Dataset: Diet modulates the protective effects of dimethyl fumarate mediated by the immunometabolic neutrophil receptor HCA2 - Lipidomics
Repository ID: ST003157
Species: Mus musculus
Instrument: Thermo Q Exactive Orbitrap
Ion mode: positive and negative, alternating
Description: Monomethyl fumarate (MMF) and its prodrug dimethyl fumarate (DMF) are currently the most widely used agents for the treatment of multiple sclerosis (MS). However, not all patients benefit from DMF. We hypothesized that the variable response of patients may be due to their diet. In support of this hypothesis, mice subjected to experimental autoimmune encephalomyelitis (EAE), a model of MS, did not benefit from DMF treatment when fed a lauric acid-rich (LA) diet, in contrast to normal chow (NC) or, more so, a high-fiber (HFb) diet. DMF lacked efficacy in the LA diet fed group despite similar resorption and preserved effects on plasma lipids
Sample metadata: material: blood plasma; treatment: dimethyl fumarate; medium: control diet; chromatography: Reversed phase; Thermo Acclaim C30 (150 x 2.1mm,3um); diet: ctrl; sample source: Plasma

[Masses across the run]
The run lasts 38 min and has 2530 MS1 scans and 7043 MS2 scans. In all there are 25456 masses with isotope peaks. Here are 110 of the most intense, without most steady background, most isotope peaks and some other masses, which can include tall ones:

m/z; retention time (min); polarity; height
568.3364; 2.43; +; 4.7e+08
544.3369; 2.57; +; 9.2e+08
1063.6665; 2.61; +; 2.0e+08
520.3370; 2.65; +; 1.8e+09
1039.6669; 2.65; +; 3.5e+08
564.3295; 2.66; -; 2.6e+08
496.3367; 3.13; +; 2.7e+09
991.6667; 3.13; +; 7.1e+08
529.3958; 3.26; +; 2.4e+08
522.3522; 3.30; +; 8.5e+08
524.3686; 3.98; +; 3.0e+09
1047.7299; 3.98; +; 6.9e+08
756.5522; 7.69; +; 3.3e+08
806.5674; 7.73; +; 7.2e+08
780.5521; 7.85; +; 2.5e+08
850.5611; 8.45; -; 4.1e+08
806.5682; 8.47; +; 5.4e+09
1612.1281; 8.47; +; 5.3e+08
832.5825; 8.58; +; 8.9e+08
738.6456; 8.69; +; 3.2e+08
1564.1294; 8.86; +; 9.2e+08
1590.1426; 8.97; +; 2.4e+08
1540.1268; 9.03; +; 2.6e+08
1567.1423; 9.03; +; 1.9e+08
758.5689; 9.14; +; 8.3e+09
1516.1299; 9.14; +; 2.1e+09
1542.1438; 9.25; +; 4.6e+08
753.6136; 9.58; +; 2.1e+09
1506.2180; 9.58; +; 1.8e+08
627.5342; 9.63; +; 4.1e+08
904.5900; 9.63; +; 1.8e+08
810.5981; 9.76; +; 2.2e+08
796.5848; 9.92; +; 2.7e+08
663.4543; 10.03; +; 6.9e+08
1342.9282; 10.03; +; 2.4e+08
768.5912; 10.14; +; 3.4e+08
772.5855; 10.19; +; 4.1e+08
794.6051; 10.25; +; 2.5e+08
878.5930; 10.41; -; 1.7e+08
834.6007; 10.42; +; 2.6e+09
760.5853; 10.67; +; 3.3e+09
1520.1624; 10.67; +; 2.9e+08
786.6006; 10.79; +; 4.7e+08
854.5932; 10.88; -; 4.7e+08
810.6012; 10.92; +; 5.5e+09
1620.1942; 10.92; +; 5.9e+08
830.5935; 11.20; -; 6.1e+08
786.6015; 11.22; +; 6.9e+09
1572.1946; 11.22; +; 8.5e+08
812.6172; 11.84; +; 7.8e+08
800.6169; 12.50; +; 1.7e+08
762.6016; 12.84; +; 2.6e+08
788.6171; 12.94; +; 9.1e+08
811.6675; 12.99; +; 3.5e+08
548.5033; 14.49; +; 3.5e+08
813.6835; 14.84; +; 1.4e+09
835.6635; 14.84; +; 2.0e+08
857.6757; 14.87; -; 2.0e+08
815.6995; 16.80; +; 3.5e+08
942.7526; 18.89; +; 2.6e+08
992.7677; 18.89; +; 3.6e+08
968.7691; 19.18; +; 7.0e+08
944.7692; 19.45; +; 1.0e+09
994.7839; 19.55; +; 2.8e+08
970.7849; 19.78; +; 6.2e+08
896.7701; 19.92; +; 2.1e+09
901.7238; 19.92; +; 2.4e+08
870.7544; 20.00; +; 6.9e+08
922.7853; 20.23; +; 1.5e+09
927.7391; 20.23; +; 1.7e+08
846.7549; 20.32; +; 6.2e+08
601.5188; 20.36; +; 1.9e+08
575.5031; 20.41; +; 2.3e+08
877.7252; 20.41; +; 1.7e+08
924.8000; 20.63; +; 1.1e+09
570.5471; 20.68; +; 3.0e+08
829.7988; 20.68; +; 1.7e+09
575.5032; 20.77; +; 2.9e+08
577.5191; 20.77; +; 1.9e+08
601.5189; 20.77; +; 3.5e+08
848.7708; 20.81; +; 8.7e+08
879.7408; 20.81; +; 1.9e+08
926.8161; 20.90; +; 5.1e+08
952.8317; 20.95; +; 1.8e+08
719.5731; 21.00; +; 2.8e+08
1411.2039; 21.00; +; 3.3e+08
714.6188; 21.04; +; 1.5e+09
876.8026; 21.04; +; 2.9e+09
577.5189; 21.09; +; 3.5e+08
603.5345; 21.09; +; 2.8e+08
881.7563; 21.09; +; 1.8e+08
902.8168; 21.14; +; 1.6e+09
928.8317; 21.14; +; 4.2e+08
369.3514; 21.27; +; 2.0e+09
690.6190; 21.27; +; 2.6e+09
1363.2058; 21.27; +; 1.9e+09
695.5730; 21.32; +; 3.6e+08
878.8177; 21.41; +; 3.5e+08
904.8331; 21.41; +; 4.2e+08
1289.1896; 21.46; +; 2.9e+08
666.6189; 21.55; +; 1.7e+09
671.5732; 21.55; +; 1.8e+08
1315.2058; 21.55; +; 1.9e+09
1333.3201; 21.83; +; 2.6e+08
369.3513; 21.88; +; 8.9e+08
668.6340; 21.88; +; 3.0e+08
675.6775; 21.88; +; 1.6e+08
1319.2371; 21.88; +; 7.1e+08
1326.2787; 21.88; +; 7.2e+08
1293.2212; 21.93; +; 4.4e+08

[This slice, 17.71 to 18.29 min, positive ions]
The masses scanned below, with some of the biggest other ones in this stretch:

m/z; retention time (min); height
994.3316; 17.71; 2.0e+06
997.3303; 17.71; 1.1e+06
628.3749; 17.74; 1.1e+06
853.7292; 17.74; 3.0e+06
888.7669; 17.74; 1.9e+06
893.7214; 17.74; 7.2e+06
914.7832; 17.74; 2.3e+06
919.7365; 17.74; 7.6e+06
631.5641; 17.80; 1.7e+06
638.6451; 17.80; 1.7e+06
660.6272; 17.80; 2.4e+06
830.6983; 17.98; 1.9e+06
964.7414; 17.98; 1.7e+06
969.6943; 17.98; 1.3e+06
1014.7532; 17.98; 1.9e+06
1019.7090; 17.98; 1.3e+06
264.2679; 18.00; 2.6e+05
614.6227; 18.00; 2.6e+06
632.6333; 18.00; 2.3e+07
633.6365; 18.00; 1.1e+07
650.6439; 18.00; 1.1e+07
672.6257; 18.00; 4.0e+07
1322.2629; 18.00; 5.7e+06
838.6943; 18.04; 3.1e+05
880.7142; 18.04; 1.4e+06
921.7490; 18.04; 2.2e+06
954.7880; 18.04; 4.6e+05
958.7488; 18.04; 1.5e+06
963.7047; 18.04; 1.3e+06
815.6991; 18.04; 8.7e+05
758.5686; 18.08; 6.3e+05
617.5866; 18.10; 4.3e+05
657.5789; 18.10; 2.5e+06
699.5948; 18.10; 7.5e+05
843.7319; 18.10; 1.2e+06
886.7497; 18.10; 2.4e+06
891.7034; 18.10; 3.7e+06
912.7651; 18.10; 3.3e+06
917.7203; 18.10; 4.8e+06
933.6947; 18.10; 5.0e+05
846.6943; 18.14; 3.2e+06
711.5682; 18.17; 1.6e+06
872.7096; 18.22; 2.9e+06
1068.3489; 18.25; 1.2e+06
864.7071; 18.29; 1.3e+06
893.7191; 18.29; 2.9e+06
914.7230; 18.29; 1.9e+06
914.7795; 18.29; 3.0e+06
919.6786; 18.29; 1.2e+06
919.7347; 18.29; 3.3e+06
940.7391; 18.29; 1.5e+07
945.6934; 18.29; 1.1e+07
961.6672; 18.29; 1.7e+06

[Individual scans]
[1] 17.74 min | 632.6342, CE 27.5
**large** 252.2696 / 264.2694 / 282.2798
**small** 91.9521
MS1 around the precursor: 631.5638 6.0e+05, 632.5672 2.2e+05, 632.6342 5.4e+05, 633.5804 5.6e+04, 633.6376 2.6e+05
Fragments are those of a ceramide. Mass fits Cer 18:1;O2/24:0, C42H83NO3, as [M+H-H2O]+. Double-bond positions are not determined.
Peak formulas, by exact mass:
- 282.2798 C18H36NO+
- 264.2694 C18H34N+
- 252.2696 C17H34N+

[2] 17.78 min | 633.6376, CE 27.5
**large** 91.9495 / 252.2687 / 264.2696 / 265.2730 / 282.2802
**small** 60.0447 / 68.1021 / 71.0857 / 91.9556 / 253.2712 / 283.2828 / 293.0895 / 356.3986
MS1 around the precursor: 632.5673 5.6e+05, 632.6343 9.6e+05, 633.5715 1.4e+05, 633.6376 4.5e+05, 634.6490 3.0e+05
Probably Cer 42:1;O2, C42H83NO3, as [M+H-H2O]+. The selected precursor is its M+1 isotope peak.

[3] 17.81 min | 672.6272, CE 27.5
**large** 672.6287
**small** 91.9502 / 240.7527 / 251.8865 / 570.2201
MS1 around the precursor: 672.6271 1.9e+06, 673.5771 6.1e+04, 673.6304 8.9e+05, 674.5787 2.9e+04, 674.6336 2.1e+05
Likely inorganic or metal-containing ion.

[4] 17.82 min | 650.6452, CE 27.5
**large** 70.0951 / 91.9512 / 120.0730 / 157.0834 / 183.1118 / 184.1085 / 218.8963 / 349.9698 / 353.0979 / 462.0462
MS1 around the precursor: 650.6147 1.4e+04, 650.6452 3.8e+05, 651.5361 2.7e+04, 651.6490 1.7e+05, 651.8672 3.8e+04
Best ion formula, uncertain: C42H84NO3+. A better scan would help confirm this. Some main peaks are unassigned, so the spectrum may be mixed.

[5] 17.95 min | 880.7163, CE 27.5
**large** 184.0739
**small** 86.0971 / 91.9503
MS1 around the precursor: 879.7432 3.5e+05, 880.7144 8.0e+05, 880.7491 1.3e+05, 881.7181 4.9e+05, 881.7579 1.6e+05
ether phosphatidylcholine; PC O-44:4; C52H98NO7P; [M+H]+. Sum composition; the individual chains are not resolved.
Peak formulas, by exact mass:
- 184.0739 C5H15NO4P+
- 86.0971 C5H12N+

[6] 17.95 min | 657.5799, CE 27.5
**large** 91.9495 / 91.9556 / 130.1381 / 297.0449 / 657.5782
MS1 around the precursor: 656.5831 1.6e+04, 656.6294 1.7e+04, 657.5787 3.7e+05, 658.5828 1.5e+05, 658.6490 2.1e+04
Likely inorganic or metal-containing ion.

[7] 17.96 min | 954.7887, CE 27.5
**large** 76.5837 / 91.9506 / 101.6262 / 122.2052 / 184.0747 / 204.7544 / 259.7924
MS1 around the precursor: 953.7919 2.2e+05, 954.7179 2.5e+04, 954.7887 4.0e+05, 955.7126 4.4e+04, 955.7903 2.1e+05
Best ion formula, uncertain: C56H109NO8P+. Some main peaks are unassigned, so the spectrum may be mixed.

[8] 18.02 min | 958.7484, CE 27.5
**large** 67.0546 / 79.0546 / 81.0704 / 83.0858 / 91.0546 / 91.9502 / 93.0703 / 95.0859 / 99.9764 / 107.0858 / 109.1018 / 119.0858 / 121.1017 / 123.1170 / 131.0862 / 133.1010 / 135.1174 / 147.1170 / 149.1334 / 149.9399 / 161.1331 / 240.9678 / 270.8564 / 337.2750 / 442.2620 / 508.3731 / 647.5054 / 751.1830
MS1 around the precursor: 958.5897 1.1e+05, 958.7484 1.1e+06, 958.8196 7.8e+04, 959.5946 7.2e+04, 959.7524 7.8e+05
Low-mass fragments fit 161.1331 C12H17+, 149.1334 C11H17+, 147.1170 C11H15+, 135.1174 C10H15+, 131.0862 C10H11+, 123.1170 C9H15+, 121.1017 C9H13+, 119.0858 C9H11+, 109.1018 C8H13+, 107.0858 C8H11+, 95.0859 C7H11+, 93.0703 C7H9+, 91.0546 C7H7+, 83.0858 C6H11+, 81.0704 C6H9+, 79.0546 C6H7+, 67.0546 C5H7+.

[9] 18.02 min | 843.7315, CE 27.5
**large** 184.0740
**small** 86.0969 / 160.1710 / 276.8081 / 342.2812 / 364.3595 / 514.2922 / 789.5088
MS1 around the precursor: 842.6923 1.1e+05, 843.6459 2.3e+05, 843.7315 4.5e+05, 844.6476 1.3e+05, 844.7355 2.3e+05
SM 44:1;O2, C49H99N2O6P, [M+H]+; sphingomyelin by its class-specific fragments. Only the total of carbons and double bonds is known.
Peak formulas, by exact mass:
- 184.0740 C5H15NO4P+

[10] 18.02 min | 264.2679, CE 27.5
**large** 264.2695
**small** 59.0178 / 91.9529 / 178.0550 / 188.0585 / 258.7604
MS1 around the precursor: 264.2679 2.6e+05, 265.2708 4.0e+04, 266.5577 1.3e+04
Best ion formula, uncertain: C18H34N+. May be an in-source fragment.

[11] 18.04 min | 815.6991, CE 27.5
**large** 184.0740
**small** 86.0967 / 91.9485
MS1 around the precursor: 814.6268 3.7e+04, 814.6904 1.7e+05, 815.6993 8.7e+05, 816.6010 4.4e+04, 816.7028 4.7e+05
sphingomyelin; SM 42:1;O2; C47H95N2O6P; [M+H]+. Sum composition; the individual chains are not resolved.
Peak formulas, by exact mass:
- 184.0740 C5H15NO4P+

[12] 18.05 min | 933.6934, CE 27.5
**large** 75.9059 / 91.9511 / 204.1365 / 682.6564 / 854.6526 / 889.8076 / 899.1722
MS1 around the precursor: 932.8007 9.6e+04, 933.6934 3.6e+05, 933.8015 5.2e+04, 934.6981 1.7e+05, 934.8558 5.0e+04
Best ion formula, uncertain: C55H99KNaO7+. Another ion of the same compound would help confirm this. Some main peaks are unassigned, so the spectrum may be mixed.

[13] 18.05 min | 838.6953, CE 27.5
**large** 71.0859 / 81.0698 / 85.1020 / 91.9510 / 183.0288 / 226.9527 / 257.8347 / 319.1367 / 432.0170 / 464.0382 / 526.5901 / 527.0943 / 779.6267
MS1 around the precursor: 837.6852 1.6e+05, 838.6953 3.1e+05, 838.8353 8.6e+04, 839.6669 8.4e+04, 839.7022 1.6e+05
Ion formula C53H92NO6+; adduct and structure open. A better scan would help confirm this.

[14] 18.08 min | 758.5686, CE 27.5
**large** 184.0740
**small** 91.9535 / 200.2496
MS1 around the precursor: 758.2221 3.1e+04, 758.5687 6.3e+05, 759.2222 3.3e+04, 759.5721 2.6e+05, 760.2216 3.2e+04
C42H81NO8P+; most likely C42H80NO8P as [M+H]+. No structure assigned. Likely class: Glycerophospholipids.
Peak formulas, by exact mass:
- 184.0740 C5H15NO4P+

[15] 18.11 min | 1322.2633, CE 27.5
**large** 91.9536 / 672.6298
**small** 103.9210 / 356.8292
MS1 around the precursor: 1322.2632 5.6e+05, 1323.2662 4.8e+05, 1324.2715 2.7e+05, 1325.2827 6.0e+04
This mass peaks at the same time as that of scan 1, and together they fit one molecule, C42H83NO3, as [M+H-H2O]+ there and [2M+Na]+ here. The ion is then C84H166N2NaO6+.

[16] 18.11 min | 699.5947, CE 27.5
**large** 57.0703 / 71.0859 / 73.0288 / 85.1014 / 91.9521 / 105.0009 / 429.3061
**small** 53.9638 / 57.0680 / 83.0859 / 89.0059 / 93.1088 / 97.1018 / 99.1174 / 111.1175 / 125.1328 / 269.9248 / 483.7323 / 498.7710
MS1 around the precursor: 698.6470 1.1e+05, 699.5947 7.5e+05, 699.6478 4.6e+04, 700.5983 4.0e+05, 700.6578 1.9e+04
Best ion formula, uncertain: C42H83O5S+.
Chance of each structure for C42H82O5S [M+H]+:
- 13% octadecyl 3-(3-octadecoxy-3-oxopropyl)sulfinylpropanoate, CCCCCCCCCCCCCCCCCCOC(=O)CCS(=O)CCC(=O)OCCCCCCCCCCCCCCCCCC
- 4% CCCCCCCCCCCCCCCCCCOC(=O)CCSCCC(=O)OCCCCCCCCCCCCCCCCCCO (in silico)
- 4% CC(C)CCCCCCCCCCCCCCCOC(=O)CC[S+]([O-])CCC(=O)OCCCCCCCCCCCCCCCC(C)C (in silico)
- 79% other
Peak formulas, by exact mass:
- 429.3061 C24H45O4S+
- 125.1328 C9H17+
- 111.1175 C8H15+
- 105.0009 C3H5O2S+
- 99.1174 C7H15+
- 97.1018 C7H13+
- 89.0059 C3H5OS+
- 85.1014 C6H13+
- 83.0859 C6H11+
- 73.0288 C3H5O2+
- 71.0859 C5H11+
- 57.0703 C4H9+

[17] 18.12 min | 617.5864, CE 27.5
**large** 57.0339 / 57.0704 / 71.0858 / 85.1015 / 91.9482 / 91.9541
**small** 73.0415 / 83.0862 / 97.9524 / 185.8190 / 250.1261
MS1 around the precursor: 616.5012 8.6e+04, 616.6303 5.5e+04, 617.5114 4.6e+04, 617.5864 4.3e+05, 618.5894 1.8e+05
Formula candidates: C41H77O3+ 0.77. The first would be C41H76O3 as [M+H]+. Under C41H77O3+: fragment formulas: 85.1015 C6H13+, 83.0862 C6H11+, 71.0858 C5H11+, 57.0704 C4H9+, 57.0339 C3H5O+.

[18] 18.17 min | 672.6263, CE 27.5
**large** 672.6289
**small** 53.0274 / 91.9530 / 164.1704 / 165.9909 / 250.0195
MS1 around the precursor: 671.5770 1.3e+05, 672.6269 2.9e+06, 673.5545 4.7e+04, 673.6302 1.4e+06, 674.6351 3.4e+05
This mass peaks at the same time as that of scan 4, and together they fit one molecule, C42H83NO3, as [M+H]+ there and [M+Na]+ here. The ion is then C42H83NNaO3+.

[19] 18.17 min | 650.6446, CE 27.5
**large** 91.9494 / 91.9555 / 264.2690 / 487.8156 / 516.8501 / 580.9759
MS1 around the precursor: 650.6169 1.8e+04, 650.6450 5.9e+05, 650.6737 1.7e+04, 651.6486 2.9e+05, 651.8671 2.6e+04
Best ion formula, uncertain: C42H84NO3+. A better scan would help confirm this. Some main peaks are unassigned, so the spectrum may be mixed.

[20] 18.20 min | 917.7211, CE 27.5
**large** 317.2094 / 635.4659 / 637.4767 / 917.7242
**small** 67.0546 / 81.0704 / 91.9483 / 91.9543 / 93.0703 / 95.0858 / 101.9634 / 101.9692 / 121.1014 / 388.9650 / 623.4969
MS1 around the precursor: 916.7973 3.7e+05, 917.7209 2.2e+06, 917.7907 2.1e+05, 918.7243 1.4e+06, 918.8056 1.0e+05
Best ion formula, uncertain: C57H98NaO7+.
Peak formulas, by exact mass:
- 917.7242 precursor
- 317.2094 C18H30NaO3+
- 121.1014 C9H13+
- 95.0858 C7H11+
- 93.0703 C7H9+
- 81.0704 C6H9+
- 67.0546 C5H7+

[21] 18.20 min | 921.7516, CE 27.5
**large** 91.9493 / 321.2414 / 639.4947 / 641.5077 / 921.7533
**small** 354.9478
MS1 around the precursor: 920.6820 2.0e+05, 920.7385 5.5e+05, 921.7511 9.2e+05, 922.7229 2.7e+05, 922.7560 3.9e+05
Ion formula C57H102NaO7+; adduct and structure open. A better scan would help confirm this.

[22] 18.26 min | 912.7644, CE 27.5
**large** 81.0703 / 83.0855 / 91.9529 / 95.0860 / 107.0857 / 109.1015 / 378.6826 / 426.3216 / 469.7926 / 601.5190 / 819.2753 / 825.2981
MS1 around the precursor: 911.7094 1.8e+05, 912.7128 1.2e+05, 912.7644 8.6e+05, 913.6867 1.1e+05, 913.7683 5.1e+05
Elutes with scan 20, and the two masses fit one molecule, C57H98O7, as [M+Na]+ there and [M+NH4]+ here. That would make the ion C57H102NO7+.
Peak formulas, by exact mass:
- 601.5190 C39H69O4+
- 426.3216 C24H44NO5+
- 109.1015 C8H13+
- 107.0857 C8H11+
- 95.0860 C7H11+
- 83.0855 C6H11+
- 81.0703 C6H9+

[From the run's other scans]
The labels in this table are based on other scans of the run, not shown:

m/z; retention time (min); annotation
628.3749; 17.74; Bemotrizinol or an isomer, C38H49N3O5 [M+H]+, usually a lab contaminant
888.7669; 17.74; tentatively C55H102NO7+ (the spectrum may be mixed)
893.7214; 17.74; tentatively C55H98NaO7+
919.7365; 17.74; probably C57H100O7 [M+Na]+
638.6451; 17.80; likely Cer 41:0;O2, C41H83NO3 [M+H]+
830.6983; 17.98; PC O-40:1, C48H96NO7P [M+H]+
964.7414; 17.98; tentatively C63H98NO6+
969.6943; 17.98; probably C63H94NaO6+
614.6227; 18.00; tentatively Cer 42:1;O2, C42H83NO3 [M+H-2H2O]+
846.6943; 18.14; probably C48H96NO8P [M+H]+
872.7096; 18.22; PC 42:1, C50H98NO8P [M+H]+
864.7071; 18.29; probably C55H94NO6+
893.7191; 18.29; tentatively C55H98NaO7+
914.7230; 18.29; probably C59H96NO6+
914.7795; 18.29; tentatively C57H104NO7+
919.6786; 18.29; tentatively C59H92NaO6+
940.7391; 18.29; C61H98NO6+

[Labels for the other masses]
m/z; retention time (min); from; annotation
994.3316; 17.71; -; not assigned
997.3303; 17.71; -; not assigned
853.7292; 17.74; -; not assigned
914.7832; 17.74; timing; probably [M+NH4]+ of the molecule that gives 919.7365 (C57H100O7)
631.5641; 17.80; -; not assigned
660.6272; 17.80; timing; probably [M+Na]+ of the molecule that gives 638.6451 (likely Cer 41:0;O2)
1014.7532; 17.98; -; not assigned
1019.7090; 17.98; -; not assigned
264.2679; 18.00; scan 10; tentatively C18H34N+
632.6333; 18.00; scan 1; Cer 18:1;O2/24:0, C42H83NO3 [M+H-H2O]+
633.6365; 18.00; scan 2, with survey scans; probably an isotope peak of 632.6333
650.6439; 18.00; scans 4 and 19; tentatively C42H84NO3+ (the spectrum may be mixed), which with 672.6257 fits [M+H]+ of C42H83NO3
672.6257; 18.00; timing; probably [M+Na]+ of the molecule that gives 650.6439 (tentatively C42H83NO3)
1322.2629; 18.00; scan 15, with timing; probably [2M+Na]+ of the molecule that gives 632.6333 (Cer 18:1;O2/24:0)
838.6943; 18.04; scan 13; probably C53H92NO6+
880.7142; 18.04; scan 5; PC O-44:4, C52H98NO7P [M+H]+
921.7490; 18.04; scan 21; probably C57H102NaO7+
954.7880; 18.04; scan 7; tentatively C56H109NO8P+ (the spectrum may be mixed)
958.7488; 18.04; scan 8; not assigned
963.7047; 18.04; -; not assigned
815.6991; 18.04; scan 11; SM 42:1;O2, C47H95N2O6P [M+H]+
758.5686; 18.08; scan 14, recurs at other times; probably C42H80NO8P [M+H]+ (perhaps background, or a peak's tail)
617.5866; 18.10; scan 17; not assigned
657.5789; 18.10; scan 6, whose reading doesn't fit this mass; not assigned
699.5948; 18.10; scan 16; tentatively C42H83O5S+
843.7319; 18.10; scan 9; SM 44:1;O2, C49H99N2O6P [M+H]+
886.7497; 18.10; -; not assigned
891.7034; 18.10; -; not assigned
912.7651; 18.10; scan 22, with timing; probably [M+NH4]+ of the molecule that gives 917.7203 (tentatively C57H98O7)
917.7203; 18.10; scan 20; tentatively C57H98NaO7+, which with 912.7651 fits [M+Na]+ of C57H98O7
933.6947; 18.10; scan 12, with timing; tentatively C55H99KNaO7+ (the spectrum may be mixed), though it may just be [M+K]+ of the molecule that gives 917.7203 (tentatively C57H98O7)
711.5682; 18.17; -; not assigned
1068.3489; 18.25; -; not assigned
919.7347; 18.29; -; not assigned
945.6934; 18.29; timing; probably [M+Na]+ of the molecule that gives 940.7391 (C61H94O6)
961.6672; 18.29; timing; probably [M+K]+ of the molecule that gives 940.7391 (C61H94O6)

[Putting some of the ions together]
- At 17.74 min, 2 masses probably come from one molecule, C57H100O7: 919.7365 [M+Na]+ and 914.7832 [M+NH4]+.
- At 17.80 min, 2 masses probably come from one molecule, likely Cer 41:0;O2 (C41H83NO3): 638.6451 [M+H]+ and 660.6272 [M+Na]+.
- At 18.00 min, 2 masses probably come from one molecule, Cer 18:1;O2/24:0 (C42H83NO3): 632.6333 [M+H-H2O]+ and 1322.2629 [2M+Na]+.
- At 18.00 min, 2 masses probably come from one molecule, C42H83NO3: 650.6439 [M+H]+ and 672.6257 [M+Na]+.
- At 18.10 min, 2 masses probably come from one molecule, C57H98O7: 917.7203 [M+Na]+ and 912.7651 [M+NH4]+.
- At 18.29 min, 3 masses probably come from one molecule, C61H94O6: 940.7391 [M+NH4]+, 945.6934 [M+Na]+ and 961.6672 [M+K]+.